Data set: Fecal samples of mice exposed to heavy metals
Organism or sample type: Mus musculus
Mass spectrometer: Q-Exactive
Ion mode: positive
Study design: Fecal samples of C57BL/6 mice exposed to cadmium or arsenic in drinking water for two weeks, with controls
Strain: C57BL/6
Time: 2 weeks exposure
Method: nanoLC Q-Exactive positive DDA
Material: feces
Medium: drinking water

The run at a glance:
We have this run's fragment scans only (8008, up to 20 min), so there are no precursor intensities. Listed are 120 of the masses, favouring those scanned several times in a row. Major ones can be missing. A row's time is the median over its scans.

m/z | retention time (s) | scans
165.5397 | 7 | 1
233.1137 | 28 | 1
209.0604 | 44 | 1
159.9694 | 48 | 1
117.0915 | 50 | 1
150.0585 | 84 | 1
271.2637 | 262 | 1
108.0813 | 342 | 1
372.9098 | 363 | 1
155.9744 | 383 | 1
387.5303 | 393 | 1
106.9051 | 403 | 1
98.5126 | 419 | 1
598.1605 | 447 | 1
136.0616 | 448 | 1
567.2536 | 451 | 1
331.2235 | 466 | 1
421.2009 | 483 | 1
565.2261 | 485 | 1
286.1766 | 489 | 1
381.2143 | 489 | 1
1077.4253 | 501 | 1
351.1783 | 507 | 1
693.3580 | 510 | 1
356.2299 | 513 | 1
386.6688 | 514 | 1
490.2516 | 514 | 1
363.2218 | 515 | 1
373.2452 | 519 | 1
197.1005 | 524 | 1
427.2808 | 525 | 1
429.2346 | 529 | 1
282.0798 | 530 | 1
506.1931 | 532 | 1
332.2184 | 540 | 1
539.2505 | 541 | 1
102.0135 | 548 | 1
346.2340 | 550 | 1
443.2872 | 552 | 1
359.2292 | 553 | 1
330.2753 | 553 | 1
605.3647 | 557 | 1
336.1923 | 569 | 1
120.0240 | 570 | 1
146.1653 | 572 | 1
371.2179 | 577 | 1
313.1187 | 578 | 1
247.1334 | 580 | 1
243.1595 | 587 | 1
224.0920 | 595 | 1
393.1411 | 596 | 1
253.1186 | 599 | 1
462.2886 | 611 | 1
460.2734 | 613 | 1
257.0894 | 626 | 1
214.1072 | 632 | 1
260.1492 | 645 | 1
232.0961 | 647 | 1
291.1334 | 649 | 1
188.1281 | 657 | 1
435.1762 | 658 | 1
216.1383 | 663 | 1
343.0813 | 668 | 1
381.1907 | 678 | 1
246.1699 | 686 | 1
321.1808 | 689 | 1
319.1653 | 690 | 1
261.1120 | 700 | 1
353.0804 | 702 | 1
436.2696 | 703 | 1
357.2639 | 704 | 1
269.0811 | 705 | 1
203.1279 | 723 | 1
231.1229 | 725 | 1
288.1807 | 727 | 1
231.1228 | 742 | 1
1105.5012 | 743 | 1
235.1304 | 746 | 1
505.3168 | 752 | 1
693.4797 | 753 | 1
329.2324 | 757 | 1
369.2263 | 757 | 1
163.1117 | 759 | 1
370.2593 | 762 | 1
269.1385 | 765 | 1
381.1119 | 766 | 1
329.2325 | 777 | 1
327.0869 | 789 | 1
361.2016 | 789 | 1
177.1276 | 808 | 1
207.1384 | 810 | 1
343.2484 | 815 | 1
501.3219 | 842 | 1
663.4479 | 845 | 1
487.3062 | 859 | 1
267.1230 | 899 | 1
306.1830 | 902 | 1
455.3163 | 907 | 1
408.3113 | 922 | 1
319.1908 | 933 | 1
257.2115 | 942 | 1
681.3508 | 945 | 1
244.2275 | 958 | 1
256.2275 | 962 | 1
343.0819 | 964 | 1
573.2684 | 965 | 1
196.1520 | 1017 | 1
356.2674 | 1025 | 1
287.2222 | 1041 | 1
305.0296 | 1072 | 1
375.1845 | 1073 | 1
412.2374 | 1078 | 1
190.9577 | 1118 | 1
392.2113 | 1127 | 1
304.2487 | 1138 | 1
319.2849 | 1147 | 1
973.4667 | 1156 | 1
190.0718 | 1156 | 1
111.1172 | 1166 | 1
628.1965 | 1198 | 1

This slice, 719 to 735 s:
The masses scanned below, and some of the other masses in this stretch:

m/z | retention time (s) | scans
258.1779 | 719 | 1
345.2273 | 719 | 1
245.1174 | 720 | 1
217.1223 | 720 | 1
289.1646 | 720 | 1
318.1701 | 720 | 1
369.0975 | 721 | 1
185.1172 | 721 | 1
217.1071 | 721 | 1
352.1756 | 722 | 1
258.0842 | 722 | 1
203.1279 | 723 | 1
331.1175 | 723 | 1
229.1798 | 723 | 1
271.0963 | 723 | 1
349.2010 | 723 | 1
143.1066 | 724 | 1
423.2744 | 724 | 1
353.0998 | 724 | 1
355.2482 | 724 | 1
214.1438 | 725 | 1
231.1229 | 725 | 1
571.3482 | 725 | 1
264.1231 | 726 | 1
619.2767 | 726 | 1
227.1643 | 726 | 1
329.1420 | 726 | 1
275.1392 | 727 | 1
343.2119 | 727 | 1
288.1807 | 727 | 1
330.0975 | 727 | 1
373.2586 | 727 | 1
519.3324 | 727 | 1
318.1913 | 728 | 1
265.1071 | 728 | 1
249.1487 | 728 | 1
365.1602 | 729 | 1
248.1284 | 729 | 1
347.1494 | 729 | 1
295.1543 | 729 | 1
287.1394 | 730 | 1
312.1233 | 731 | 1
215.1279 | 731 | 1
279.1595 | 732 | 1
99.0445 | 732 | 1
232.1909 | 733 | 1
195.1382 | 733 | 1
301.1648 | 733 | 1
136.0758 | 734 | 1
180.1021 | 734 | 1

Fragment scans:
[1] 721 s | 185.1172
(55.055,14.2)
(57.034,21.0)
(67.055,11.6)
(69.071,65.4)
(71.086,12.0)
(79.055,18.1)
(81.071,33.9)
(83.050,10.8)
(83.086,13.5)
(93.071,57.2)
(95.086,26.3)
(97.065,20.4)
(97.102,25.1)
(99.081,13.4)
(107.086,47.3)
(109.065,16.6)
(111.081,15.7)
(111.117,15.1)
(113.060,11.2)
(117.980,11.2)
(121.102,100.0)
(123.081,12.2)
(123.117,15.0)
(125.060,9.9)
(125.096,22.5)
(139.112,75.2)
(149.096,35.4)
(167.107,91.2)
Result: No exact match. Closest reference: Allyl hexanoate, C=CCOC(=O)CCCCC ([M+H]+ 157.1223), shifted by +27.9949 (+CO). Formula C10H16O3, [M+H]+. Treat the relationship as a lead only.
Annotated peaks: 55.055 C4H7+ (C6H10O3 lost); 57.034 C3H5O+ (C7H12O2 lost); 67.055 C5H7+ (C5H10O3 lost); 69.071 C5H9+ (C5H8O3 lost); 71.086 C5H11+ (C5H6O3 lost); 79.055 C6H7+ (C4H10O3 lost); 81.071 C6H9+ (C4H8O3 lost); 83.050 C5H7O+ (C5H10O2 lost); 83.086 C6H11+ (C4H6O3 lost); 93.071 C7H9+ (C3H8O3 lost); 95.086 C7H11+ (C3H6O3 lost); 97.065 C6H9O+ (C4H8O2 lost); 97.102 C7H13+ (C3H4O3 lost); 99.081 C6H11O+ (C4H6O2 lost); 109.065 C7H9O+ (C3H8O2 lost); 111.081 C7H11O+ (C3H6O2 lost); 111.117 C8H15+ (C2H2O3 lost); 113.060 C6H9O2+ (C4H8O lost); 121.102 C9H13+ (CH2O2 + H2O lost); 123.081 C8H11O+ (C2H6O2 lost); 125.060 C7H9O2+ (C3H8O lost); 125.096 C8H13O+ (C2H4O2 lost); 139.112 C9H15O+ (CH2O2 lost); 149.096 C10H13O+ (2 H2O lost); 167.107 C10H15O2+ (H2O lost)

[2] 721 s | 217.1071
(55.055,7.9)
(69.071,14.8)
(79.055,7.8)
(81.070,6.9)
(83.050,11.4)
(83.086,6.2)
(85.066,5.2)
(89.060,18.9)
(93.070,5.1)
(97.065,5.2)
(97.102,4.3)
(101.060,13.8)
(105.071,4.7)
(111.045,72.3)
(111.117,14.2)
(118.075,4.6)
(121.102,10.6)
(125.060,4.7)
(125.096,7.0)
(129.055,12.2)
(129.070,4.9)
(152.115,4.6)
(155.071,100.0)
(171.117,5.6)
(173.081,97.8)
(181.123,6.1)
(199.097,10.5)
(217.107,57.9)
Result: Likely formula C10H16O5 ([M+H]+, ion C10H17O5+).
Annotated peaks: 55.055 C4H7+ (C6H10O5 lost); 69.071 C5H9+ (C5H8O5 lost); 79.055 C6H7+ (C4H10O5 lost); 81.070 C6H9+ (C4H8O5 lost); 83.050 C5H7O+ (C5H10O4 lost); 83.086 C6H11+ (C4H6O5 lost); 85.066 C5H9O+ (C5H8O4 lost); 89.060 C4H9O2+ (C6H8O3 lost); 93.070 C7H9+ (C3H8O5 lost); 97.065 C6H9O+ (C4H8O4 lost); 97.102 C7H13+ (C3H4O5 lost); 101.060 C5H9O2+ (C5H8O3 lost); 105.071 C8H9+; 111.045 C6H7O2+ (C4H10O3 lost); 111.117 C8H15+ (C2H2O5 lost); 121.102 C9H13+ (CH4O5 lost); 125.060 C7H9O2+ (C3H8O3 lost); 125.096 C8H13O+ (C2H4O4 lost); 129.055 C6H9O3+ (C4H8O2 lost); 155.071 C8H11O3+ (C2H6O2 lost); 173.081 C8H13O4+ (C2H4O lost); 199.097 C10H15O4+ (H2O lost); 217.107 C10H17O5+ precursor

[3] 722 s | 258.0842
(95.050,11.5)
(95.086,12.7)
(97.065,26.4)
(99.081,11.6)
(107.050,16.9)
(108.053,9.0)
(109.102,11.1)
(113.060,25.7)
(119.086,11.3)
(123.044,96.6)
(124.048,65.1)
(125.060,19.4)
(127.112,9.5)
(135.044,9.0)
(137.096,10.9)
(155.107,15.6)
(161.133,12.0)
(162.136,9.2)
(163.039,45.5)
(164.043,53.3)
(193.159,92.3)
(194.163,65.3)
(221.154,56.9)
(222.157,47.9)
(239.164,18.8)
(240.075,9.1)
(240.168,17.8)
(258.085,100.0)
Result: Low-mass fragments fit 113.060 C6H9O2+, 107.050 C7H7O+, 99.081 C6H11O+, 97.065 C6H9O+, 95.086 C7H11+, 95.050 C6H7O+. No confident formula. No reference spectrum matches.

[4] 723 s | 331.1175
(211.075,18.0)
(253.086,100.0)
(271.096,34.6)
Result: Likely formula C18H18O6 ([M+H]+, ion C18H19O6+).

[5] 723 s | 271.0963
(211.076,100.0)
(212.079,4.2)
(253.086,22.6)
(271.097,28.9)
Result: Tentative composition C16H15O4+.
Annotated peaks: 211.076 C14H11O2+ (C2H4O2 lost); 253.086 C16H13O3+ (H2O lost); 271.097 C16H15O4+ precursor

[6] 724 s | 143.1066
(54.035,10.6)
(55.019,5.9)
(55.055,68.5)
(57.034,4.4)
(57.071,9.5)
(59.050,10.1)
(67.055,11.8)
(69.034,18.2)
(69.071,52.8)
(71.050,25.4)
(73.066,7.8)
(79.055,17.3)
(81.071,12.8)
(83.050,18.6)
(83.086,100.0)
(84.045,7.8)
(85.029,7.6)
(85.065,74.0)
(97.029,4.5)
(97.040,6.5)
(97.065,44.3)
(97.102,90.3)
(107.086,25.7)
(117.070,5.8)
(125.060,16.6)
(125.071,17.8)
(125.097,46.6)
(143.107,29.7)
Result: Likely formula C8H14O2 ([M+H]+, ion C8H15O2+).
Annotated peaks: 55.019 C3H3O+ (C5H12O lost); 55.055 C4H7+ (C4H8O2 lost); 57.034 C3H5O+ (C5H10O lost); 57.071 C4H9+ (C4H6O2 lost); 59.050 C3H7O+ (C5H8O lost); 67.055 C5H7+ (C3H8O2 lost); 69.034 C4H5O+ (C4H10O lost); 69.071 C5H9+ (C3H6O2 lost); 71.050 C4H7O+ (C4H8O lost); 73.066 C4H9O+ (C4H6O lost); 79.055 C6H7+; 81.071 C6H9+ (C2H6O2 lost); 83.050 C5H7O+ (C3H8O lost); 83.086 C6H11+ (C2H4O2 lost); 85.029 C4H5O2+ (C4H10 lost); 85.065 C5H9O+ (C3H6O lost); 97.065 C6H9O+ (C2H6O lost); 97.102 C7H13+ (CH2O2 lost); 107.086 C8H11+ (2 H2O lost); 125.097 C8H13O+ (H2O lost); 143.107 C8H15O2+ precursor

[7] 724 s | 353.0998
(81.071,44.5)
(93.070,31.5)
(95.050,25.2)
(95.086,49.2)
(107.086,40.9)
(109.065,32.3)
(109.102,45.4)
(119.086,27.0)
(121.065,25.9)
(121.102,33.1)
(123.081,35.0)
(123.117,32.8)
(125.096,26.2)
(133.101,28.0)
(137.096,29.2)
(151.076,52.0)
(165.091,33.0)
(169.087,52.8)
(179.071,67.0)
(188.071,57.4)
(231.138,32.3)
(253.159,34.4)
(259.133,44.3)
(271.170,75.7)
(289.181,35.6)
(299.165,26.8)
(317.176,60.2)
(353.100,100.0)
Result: Comes out with scan 4, and the two masses fit one molecule, C18H18O6, as [M+H]+ there and [M+Na]+ here. Going by this scan only: Low-mass fragments fit 133.101 C10H13+, 123.117 C9H15+, 123.081 C8H11O+, 121.102 C9H13+, 119.086 C9H11+, 109.102 C8H13+, 109.065 C7H9O+, 107.086 C8H11+, 95.086 C7H11+, 95.050 C6H7O+, 93.070 C7H9+, 81.071 C6H9+. No confident formula. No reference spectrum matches.

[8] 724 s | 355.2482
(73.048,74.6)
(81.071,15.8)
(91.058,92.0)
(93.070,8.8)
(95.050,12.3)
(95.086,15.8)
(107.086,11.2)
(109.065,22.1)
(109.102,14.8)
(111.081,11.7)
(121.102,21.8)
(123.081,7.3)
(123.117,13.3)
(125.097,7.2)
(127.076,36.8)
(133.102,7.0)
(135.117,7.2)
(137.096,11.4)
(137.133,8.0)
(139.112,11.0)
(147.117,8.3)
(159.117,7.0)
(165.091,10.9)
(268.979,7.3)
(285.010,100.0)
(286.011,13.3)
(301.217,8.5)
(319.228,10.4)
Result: Likely formula C20H34O5 ([M+H]+, ion C20H35O5+). Some main peaks are unassigned, so the spectrum may be mixed.

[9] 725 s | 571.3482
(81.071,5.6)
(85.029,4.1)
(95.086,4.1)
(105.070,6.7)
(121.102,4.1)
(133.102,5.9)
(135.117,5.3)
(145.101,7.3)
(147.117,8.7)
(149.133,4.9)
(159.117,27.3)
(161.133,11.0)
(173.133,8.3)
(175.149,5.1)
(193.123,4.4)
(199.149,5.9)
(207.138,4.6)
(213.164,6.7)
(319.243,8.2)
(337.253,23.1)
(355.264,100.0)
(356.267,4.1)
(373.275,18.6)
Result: Likely formula C30H50O10 ([M+H]+, ion C30H51O10+). Some main peaks are unassigned, so the spectrum may be mixed.

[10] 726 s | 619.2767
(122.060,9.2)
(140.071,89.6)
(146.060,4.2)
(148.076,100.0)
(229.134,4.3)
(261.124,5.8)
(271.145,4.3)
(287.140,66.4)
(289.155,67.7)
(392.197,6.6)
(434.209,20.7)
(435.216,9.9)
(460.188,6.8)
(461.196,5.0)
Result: Likely formula C33H38N4O8 ([M+H]+, ion C33H39N4O8+).
Candidates for C33H38N4O8 [M+H]+, with the chance of each: C=CC1=C(C)C(Cc2[nH]c(C3c4[nH]c(CC5NC(=O)C(C)=C5CCO)c(C)c4C(=O)C3C(=O)O)c(CCC(=O)O)c2C)NC1=O (in silico) 0.19; none of these 0.81
Annotated peaks: 122.060 C7H8NO+; 140.071 C7H10NO2+; 146.060 C9H8NO+; 148.076 C9H10NO+; 229.134 C14H17N2O+; 261.124 C14H17N2O3+; 271.145 C16H19N2O2+; 287.140 C16H19N2O3+; 289.155 C16H21N2O3+; 392.197 C23H26N3O3+; 434.209 C25H28N3O4+ (C8H11NO4 lost); 435.216 C22H31N2O7+ (C11H8N2O lost); 460.188 C26H26N3O5+ (C7H13NO3 lost); 461.196 C23H29N2O8+ (C10H10N2 lost)

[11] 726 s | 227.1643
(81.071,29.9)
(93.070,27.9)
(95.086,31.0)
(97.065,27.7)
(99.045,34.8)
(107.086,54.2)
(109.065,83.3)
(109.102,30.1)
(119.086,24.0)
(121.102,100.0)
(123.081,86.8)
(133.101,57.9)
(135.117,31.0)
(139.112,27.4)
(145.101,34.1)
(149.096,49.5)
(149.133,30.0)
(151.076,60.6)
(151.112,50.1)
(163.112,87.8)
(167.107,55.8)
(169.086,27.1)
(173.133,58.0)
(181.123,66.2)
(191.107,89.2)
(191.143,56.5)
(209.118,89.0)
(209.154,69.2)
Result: Likely formula C13H22O3 ([M+H]+, ion C13H23O3+).
Annotated peaks: 81.071 C6H9+ (C7H14O3 lost); 93.070 C7H9+ (C6H14O3 lost); 95.086 C7H11+ (C6H12O3 lost); 97.065 C6H9O+ (C7H14O2 lost); 99.045 C5H7O2+ (C8H16O lost); 107.086 C8H11+ (C5H12O3 lost); 109.065 C7H9O+ (C6H14O2 lost); 109.102 C8H13+ (C5H10O3 lost); 119.086 C9H11+; 121.102 C9H13+ (C4H10O3 lost); 123.081 C8H11O+ (C5H12O2 lost); 133.101 C10H13+; 135.117 C10H15+ (C3H8O3 lost); 139.112 C9H15O+ (C4H8O2 lost); 145.101 C11H13+; 149.096 C10H13O+; 149.133 C11H17+ (C2H6O3 lost); 151.112 C10H15O+ (C3H8O2 lost); 163.112 C11H15O+; 167.107 C10H15O2+ (C3H8O lost); 169.086 C9H13O3+ (C4H10 lost); 173.133 C13H17+ (3 H2O lost); 181.123 C11H17O2+ (C2H6O lost); 191.143 C13H19O+ (2 H2O lost); 209.154 C13H21O2+ (H2O lost)

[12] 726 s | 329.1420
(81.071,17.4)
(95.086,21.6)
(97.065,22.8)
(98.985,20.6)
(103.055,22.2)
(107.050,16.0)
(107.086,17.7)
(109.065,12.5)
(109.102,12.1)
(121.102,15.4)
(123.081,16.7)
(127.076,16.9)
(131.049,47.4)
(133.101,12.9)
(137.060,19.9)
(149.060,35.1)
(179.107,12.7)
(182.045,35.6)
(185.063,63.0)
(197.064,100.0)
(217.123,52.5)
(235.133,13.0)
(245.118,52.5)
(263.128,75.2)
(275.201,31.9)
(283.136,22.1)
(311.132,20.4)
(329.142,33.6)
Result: Likely formula C16H24O5S ([M+H]+, ion C16H25O5S+).
Annotated peaks: 81.071 C6H9+; 95.086 C7H11+; 97.065 C6H9O+; 103.055 C8H7+; 107.050 C7H7O+; 107.086 C8H11+; 109.065 C7H9O+; 109.102 C8H13+; 121.102 C9H13+; 123.081 C8H11O+; 127.076 C7H11O2+; 131.049 C9H7O+; 133.101 C10H13+ (C6H12O5S lost); 137.060 C8H9O2+ (C8H16O3S lost); 149.060 C9H9O2+ (C7H16O3S lost); 179.107 C11H15O2+ (C5H10O3S lost); 185.063 C9H13O2S+ (C7H12O3 lost); 197.064 C10H13O2S+ (C6H12O3 lost); 217.123 C14H17O2+; 235.133 C14H19O3+ (C2H6O2S lost); 245.118 C15H17O3+; 263.128 C15H19O4+; 283.136 C15H23O3S+ (CH2O2 lost); 311.132 C16H23O4S+ (H2O lost); 329.142 C16H25O5S+ precursor

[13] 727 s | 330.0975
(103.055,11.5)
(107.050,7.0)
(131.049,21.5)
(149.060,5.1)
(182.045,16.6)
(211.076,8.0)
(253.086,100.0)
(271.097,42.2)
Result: Candidate ion formulas, none certain: C17H16NO6+ 0.89. If right, neutral C17H15NO6, [M+H]+. If C17H16NO6+: assigned product ions: 271.097 C16H15O4+, 253.086 C16H13O3+, 211.076 C14H11O2+, 182.045 C8H8NO4+, 149.060 C9H9O2+, 131.049 C9H7O+, 107.050 C7H7O+, 103.055 C8H7+. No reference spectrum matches.

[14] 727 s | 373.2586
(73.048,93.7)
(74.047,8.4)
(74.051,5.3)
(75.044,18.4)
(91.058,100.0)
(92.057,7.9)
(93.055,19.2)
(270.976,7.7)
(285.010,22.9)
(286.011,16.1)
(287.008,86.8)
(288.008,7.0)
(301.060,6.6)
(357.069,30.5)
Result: Tentative composition C20H37O6+. Some main peaks are unassigned, so the spectrum may be mixed.

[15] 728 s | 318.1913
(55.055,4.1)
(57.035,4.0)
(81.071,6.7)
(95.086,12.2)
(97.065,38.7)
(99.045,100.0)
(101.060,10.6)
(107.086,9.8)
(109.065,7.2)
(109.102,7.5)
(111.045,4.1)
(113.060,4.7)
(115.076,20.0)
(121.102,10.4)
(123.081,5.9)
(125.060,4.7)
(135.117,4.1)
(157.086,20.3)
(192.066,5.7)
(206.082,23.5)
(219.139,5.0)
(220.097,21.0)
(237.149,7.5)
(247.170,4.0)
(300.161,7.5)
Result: The ion is C15H28NO6+. A better scan would help confirm this.
Annotated peaks: 55.055 C4H7+; 57.035 C3H5O+; 81.071 C6H9+; 95.086 C7H11+; 97.065 C6H9O+; 99.045 C5H7O2+; 101.060 C5H9O2+; 107.086 C8H11+; 109.065 C7H9O+; 109.102 C8H13+; 111.045 C6H7O2+; 113.060 C6H9O2+; 115.076 C6H11O2+; 121.102 C9H13+ (C6H15NO6 lost); 123.081 C8H11O+ (C7H17NO5 lost); 125.060 C7H9O2+ (C8H19NO4 lost); 135.117 C10H15+ (C5H13NO6 lost); 157.086 C8H13O3+ (C7H15NO3 lost); 219.139 C14H19O2+; 220.097 C12H14NO3+; 237.149 C14H21O3+

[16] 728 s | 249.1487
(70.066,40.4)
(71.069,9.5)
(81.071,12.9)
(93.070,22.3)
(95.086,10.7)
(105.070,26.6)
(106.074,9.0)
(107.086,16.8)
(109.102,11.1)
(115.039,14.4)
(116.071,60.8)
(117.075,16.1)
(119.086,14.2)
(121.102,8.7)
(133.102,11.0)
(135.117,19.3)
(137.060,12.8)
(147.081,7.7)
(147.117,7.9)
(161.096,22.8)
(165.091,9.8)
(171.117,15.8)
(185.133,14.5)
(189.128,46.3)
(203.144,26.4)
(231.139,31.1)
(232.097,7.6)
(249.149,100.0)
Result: Mass differences fit H2O to 231.139, CH2O2 to 203.144, C2H4O2 to 189.128, CH2O2 + H2O to 185.133. Low-mass fragments fit 171.117 C13H15+, 147.117 C11H15+, 135.117 C10H15+, 133.102 C10H13+, 121.102 C9H13+, 119.086 C9H11+, 115.039 C5H7O3+, 109.102 C8H13+, 107.086 C8H11+, 105.070 C8H9+, 95.086 C7H11+, 93.070 C7H9+, 81.071 C6H9+, 70.066 C4H8N+. No confident formula. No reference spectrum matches.

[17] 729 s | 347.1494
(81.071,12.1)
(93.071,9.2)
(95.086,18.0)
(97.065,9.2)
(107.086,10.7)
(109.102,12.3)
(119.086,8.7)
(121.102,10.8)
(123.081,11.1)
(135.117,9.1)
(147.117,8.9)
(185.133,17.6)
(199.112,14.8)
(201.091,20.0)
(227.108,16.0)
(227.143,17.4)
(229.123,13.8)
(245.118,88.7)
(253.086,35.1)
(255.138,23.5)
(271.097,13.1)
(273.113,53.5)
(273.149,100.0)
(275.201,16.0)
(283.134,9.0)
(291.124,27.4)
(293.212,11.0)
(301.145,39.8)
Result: The ion is C19H23O6+.
Annotated peaks: 81.071 C6H9+; 93.071 C7H9+; 95.086 C7H11+; 97.065 C6H9O+; 107.086 C8H11+; 109.102 C8H13+; 119.086 C9H11+; 121.102 C9H13+; 123.081 C8H11O+; 135.117 C10H15+; 147.117 C11H15+; 185.133 C14H17+ (C5H6O6 lost); 199.112 C14H15O+ (C5H8O5 lost); 201.091 C13H13O2+ (C6H10O4 lost); 227.108 C15H15O2+ (C4H8O4 lost); 227.143 C16H19O+ (C3H4O5 lost); 229.123 C15H17O2+ (C4H6O4 lost); 245.118 C15H17O3+ (C4H6O3 lost); 253.086 C16H13O3+; 255.138 C17H19O2+ (C2H4O4 lost); 271.097 C16H15O4+ (C3H8O2 lost); 273.113 C16H17O4+ (C3H6O2 lost); 273.149 C17H21O3+ (C2H2O3 lost); 283.134 C18H19O3+ (CH2O2 + H2O lost); 291.124 C16H19O5+ (C3H4O lost); 301.145 C18H21O4+ (CH2O2 lost)

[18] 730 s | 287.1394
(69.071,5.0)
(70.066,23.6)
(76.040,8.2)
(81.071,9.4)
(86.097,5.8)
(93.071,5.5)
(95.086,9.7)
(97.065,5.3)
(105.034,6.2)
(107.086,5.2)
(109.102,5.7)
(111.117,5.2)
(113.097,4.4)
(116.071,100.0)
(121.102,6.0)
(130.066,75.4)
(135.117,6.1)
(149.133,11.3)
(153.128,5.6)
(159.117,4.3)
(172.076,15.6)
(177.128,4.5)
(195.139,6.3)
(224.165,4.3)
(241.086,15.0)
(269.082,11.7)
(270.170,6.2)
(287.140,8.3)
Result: Tentatively 1-[3-(1H-indol-3-yl)propanoyl]pyrrolidine-2-carboxylic acid, O=C(O)C1CCCN1C(=O)CCc1c[nH]c2ccccc12 (C16H18N2O3, [M+H]+).
Candidates for C16H18N2O3 [M+H]+, with the chance of each: 1-[3-(1H-indol-3-yl)propanoyl]pyrrolidine-2-carboxylic acid, O=C(O)C1CCCN1C(=O)CCc1c[nH]c2ccccc12 0.60; none of these 0.40
Annotated peaks: 69.071 C5H9+; 70.066 C4H8N+; 76.040 C2H6NO2+; 81.071 C6H9+; 86.097 C5H12N+; 93.071 C7H9+ (C9H10N2O3 lost); 95.086 C7H11+ (C9H8N2O3 lost); 97.065 C6H9O+ (C10H10N2O2 lost); 105.034 C7H5O+ (C9H14N2O2 lost); 107.086 C8H11+ (C8H8N2O3 lost); 109.102 C8H13+ (C8H6N2O3 lost); 111.117 C8H15+ (C8H4N2O3 lost); 113.097 C7H13O+ (C9H6N2O2 lost); 116.071 C5H10NO2+ (C11H9NO lost); 121.102 C9H13+ (C7H6N2O3 lost); 130.066 C9H8N+ (C7H11NO3 lost); 135.117 C10H15+ (C6H4N2O3 lost); 159.117 C12H15+ (C4H4N2O3 lost); 172.076 C11H10NO+ (C5H9NO2 lost); 177.128 C12H17O+ (C4H2N2O2 lost); 241.086 C15H13O3+ (CH6N2 lost); 287.140 C16H19N2O3+ precursor

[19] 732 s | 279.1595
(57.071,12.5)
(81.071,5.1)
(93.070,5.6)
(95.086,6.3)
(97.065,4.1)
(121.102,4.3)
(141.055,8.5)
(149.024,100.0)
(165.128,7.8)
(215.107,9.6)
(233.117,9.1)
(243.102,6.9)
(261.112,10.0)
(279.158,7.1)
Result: Likely formula C16H22O4 ([M+H]+, ion C16H23O4+).
Annotated peaks: 57.071 C4H9+; 81.071 C6H9+ (C10H14O4 lost); 93.070 C7H9+ (C9H14O4 lost); 95.086 C7H11+ (C9H12O4 lost); 97.065 C6H9O+ (C10H14O3 lost); 121.102 C9H13+ (C7H10O4 lost); 141.055 C7H9O3+ (C9H14O lost); 149.024 C8H5O3+ (C8H18O lost); 165.128 C11H17O+ (C5H6O3 lost); 215.107 C14H15O2+; 233.117 C14H17O3+ (C2H6O lost); 279.158 C16H23O4+ precursor

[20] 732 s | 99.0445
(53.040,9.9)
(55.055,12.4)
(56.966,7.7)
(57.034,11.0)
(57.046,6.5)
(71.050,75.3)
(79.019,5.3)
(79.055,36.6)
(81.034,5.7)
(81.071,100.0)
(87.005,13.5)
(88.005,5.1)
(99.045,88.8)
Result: Tentative composition C5H7O2+.

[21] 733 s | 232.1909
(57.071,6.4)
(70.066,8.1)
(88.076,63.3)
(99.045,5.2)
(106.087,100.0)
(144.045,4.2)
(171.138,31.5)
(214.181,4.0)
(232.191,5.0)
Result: Likely N,N-bis(2-hydroxyethyl)octanamide, CCCCCCCC(=O)N(CCO)CCO (C12H25NO3, [M+H]+). Likely class: Fatty Acyls.
Candidates for C12H25NO3 [M+H]+, with the chance of each: N,N-bis(2-hydroxyethyl)octanamide, CCCCCCCC(=O)N(CCO)CCO 0.78; none of these 0.22
Annotated peaks: 57.071 C4H9+ (piece *CCCC); 70.066 C4H8N+ (C8H18O3 lost); 88.076 C4H10NO+ (C8H16O2 lost); 99.045 C5H7O2+; 106.087 C4H12NO2+ (piece *N(CCO)CCO); 171.138 C10H19O2+ (C2H7NO lost); 214.181 C12H24NO2+ (H2O lost); 232.191 C12H26NO3+ precursor

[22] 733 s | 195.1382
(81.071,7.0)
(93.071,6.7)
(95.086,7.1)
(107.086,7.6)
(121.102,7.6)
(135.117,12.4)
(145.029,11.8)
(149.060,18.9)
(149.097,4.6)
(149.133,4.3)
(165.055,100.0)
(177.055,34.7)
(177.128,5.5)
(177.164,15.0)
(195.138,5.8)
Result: Likely formula C12H18O2 ([M+H]+, ion C12H19O2+). Some main peaks are unassigned, so the spectrum may be mixed.

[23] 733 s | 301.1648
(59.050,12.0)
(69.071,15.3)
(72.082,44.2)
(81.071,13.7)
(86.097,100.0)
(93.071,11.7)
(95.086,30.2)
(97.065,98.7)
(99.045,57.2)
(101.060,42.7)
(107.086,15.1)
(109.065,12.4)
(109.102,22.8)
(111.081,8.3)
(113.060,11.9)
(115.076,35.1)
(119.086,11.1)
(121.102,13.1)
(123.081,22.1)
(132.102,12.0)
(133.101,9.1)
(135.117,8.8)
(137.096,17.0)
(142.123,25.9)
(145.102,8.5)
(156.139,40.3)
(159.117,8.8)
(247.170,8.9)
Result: Mass differences fit C6H12O6 to 121.102. Low-mass fragments fit 135.117 C10H15+, 133.101 C10H13+, 132.102 C6H14NO2+, 123.081 C8H11O+, 121.102 C9H13+, 119.086 C9H11+, 115.076 C6H11O2+, 113.060 C6H9O2+, 111.081 C7H11O+, 109.102 C8H13+, 109.065 C7H9O+, 107.086 C8H11+, 101.060 C5H9O2+, 99.045 C5H7O2+, 97.065 C6H9O+, 95.086 C7H11+, 93.071 C7H9+, 86.097 C5H12N+, 81.071 C6H9+, 72.082 C4H10N+, 69.071 C5H9+, 59.050 C3H7O+. No confident formula. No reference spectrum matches.

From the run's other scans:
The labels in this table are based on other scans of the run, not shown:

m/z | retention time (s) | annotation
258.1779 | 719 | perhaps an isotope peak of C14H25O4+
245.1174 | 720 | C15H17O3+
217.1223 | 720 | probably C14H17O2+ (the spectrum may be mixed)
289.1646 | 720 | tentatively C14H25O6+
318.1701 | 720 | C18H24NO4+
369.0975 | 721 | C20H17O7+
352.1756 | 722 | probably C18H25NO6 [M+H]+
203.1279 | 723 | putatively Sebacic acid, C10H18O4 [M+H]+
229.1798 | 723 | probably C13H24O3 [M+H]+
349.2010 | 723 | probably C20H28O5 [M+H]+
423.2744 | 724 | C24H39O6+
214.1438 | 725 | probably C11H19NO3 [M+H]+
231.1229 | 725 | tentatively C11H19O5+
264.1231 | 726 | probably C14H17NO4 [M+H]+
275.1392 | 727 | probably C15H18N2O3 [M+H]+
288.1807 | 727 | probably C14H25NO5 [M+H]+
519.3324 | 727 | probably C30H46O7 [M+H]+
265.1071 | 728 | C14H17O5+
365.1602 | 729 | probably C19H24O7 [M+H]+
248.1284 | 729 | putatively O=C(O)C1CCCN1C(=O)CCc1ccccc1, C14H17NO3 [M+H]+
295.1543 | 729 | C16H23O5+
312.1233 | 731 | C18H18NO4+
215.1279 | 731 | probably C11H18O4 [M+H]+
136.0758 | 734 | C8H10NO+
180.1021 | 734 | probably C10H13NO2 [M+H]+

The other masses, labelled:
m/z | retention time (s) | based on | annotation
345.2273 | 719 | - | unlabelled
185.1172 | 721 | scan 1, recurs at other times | probably C10H16O3 [M+H]+ (perhaps background, or a peak's tail)
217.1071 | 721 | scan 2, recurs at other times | probably C10H16O5 [M+H]+ (perhaps background, or a peak's tail)
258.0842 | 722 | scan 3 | unlabelled
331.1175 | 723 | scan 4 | probably C18H18O6 [M+H]+
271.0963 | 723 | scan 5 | tentatively C16H15O4+
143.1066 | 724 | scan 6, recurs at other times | probably C8H14O2 [M+H]+ (perhaps background, or a peak's tail)
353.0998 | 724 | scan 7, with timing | probably [M+Na]+ of the molecule that gives 331.1175 (C18H18O6)
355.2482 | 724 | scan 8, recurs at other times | probably C20H34O5 [M+H]+ (the spectrum may be mixed) (perhaps background, or a peak's tail)
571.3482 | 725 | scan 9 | probably C30H50O10 [M+H]+ (the spectrum may be mixed)
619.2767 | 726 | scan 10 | probably C33H38N4O8 [M+H]+
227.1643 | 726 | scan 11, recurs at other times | probably C13H22O3 [M+H]+ (perhaps background, or a peak's tail)
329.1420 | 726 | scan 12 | probably C16H24O5S [M+H]+
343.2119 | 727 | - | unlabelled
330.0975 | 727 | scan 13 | unlabelled
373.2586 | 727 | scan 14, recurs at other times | tentatively C20H37O6+ (the spectrum may be mixed) (perhaps background, or a peak's tail)
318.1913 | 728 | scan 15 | probably C15H28NO6+
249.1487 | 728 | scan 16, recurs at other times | unlabelled (perhaps background, or a peak's tail)
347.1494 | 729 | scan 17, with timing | probably [M+H-H2O]+ of the molecule that gives 365.1602 (C19H24O7)
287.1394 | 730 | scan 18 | tentatively 1-[3-(1H-indol-3-yl)propanoyl]pyrrolidine-2-carboxylic acid, C16H18N2O3 [M+H]+
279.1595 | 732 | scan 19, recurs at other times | probably C16H22O4 [M+H]+ (perhaps background, or a peak's tail)
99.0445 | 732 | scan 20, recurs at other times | tentatively C5H7O2+ (perhaps background, or a peak's tail)
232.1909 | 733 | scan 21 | likely N,N-bis(2-hydroxyethyl)octanamide, C12H25NO3 [M+H]+, usually a lab contaminant
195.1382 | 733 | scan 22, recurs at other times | probably C12H18O2 [M+H]+ (the spectrum may be mixed) (perhaps background, or a peak's tail)
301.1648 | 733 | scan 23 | unlabelled

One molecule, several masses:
- At 723 s, 2 masses probably come from one molecule, C18H18O6: 331.1175 [M+H]+ and 353.0998 [M+Na]+.
- At 729 s, 2 masses probably come from one molecule, C19H24O7: 365.1602 [M+H]+ and 347.1494 [M+H-H2O]+.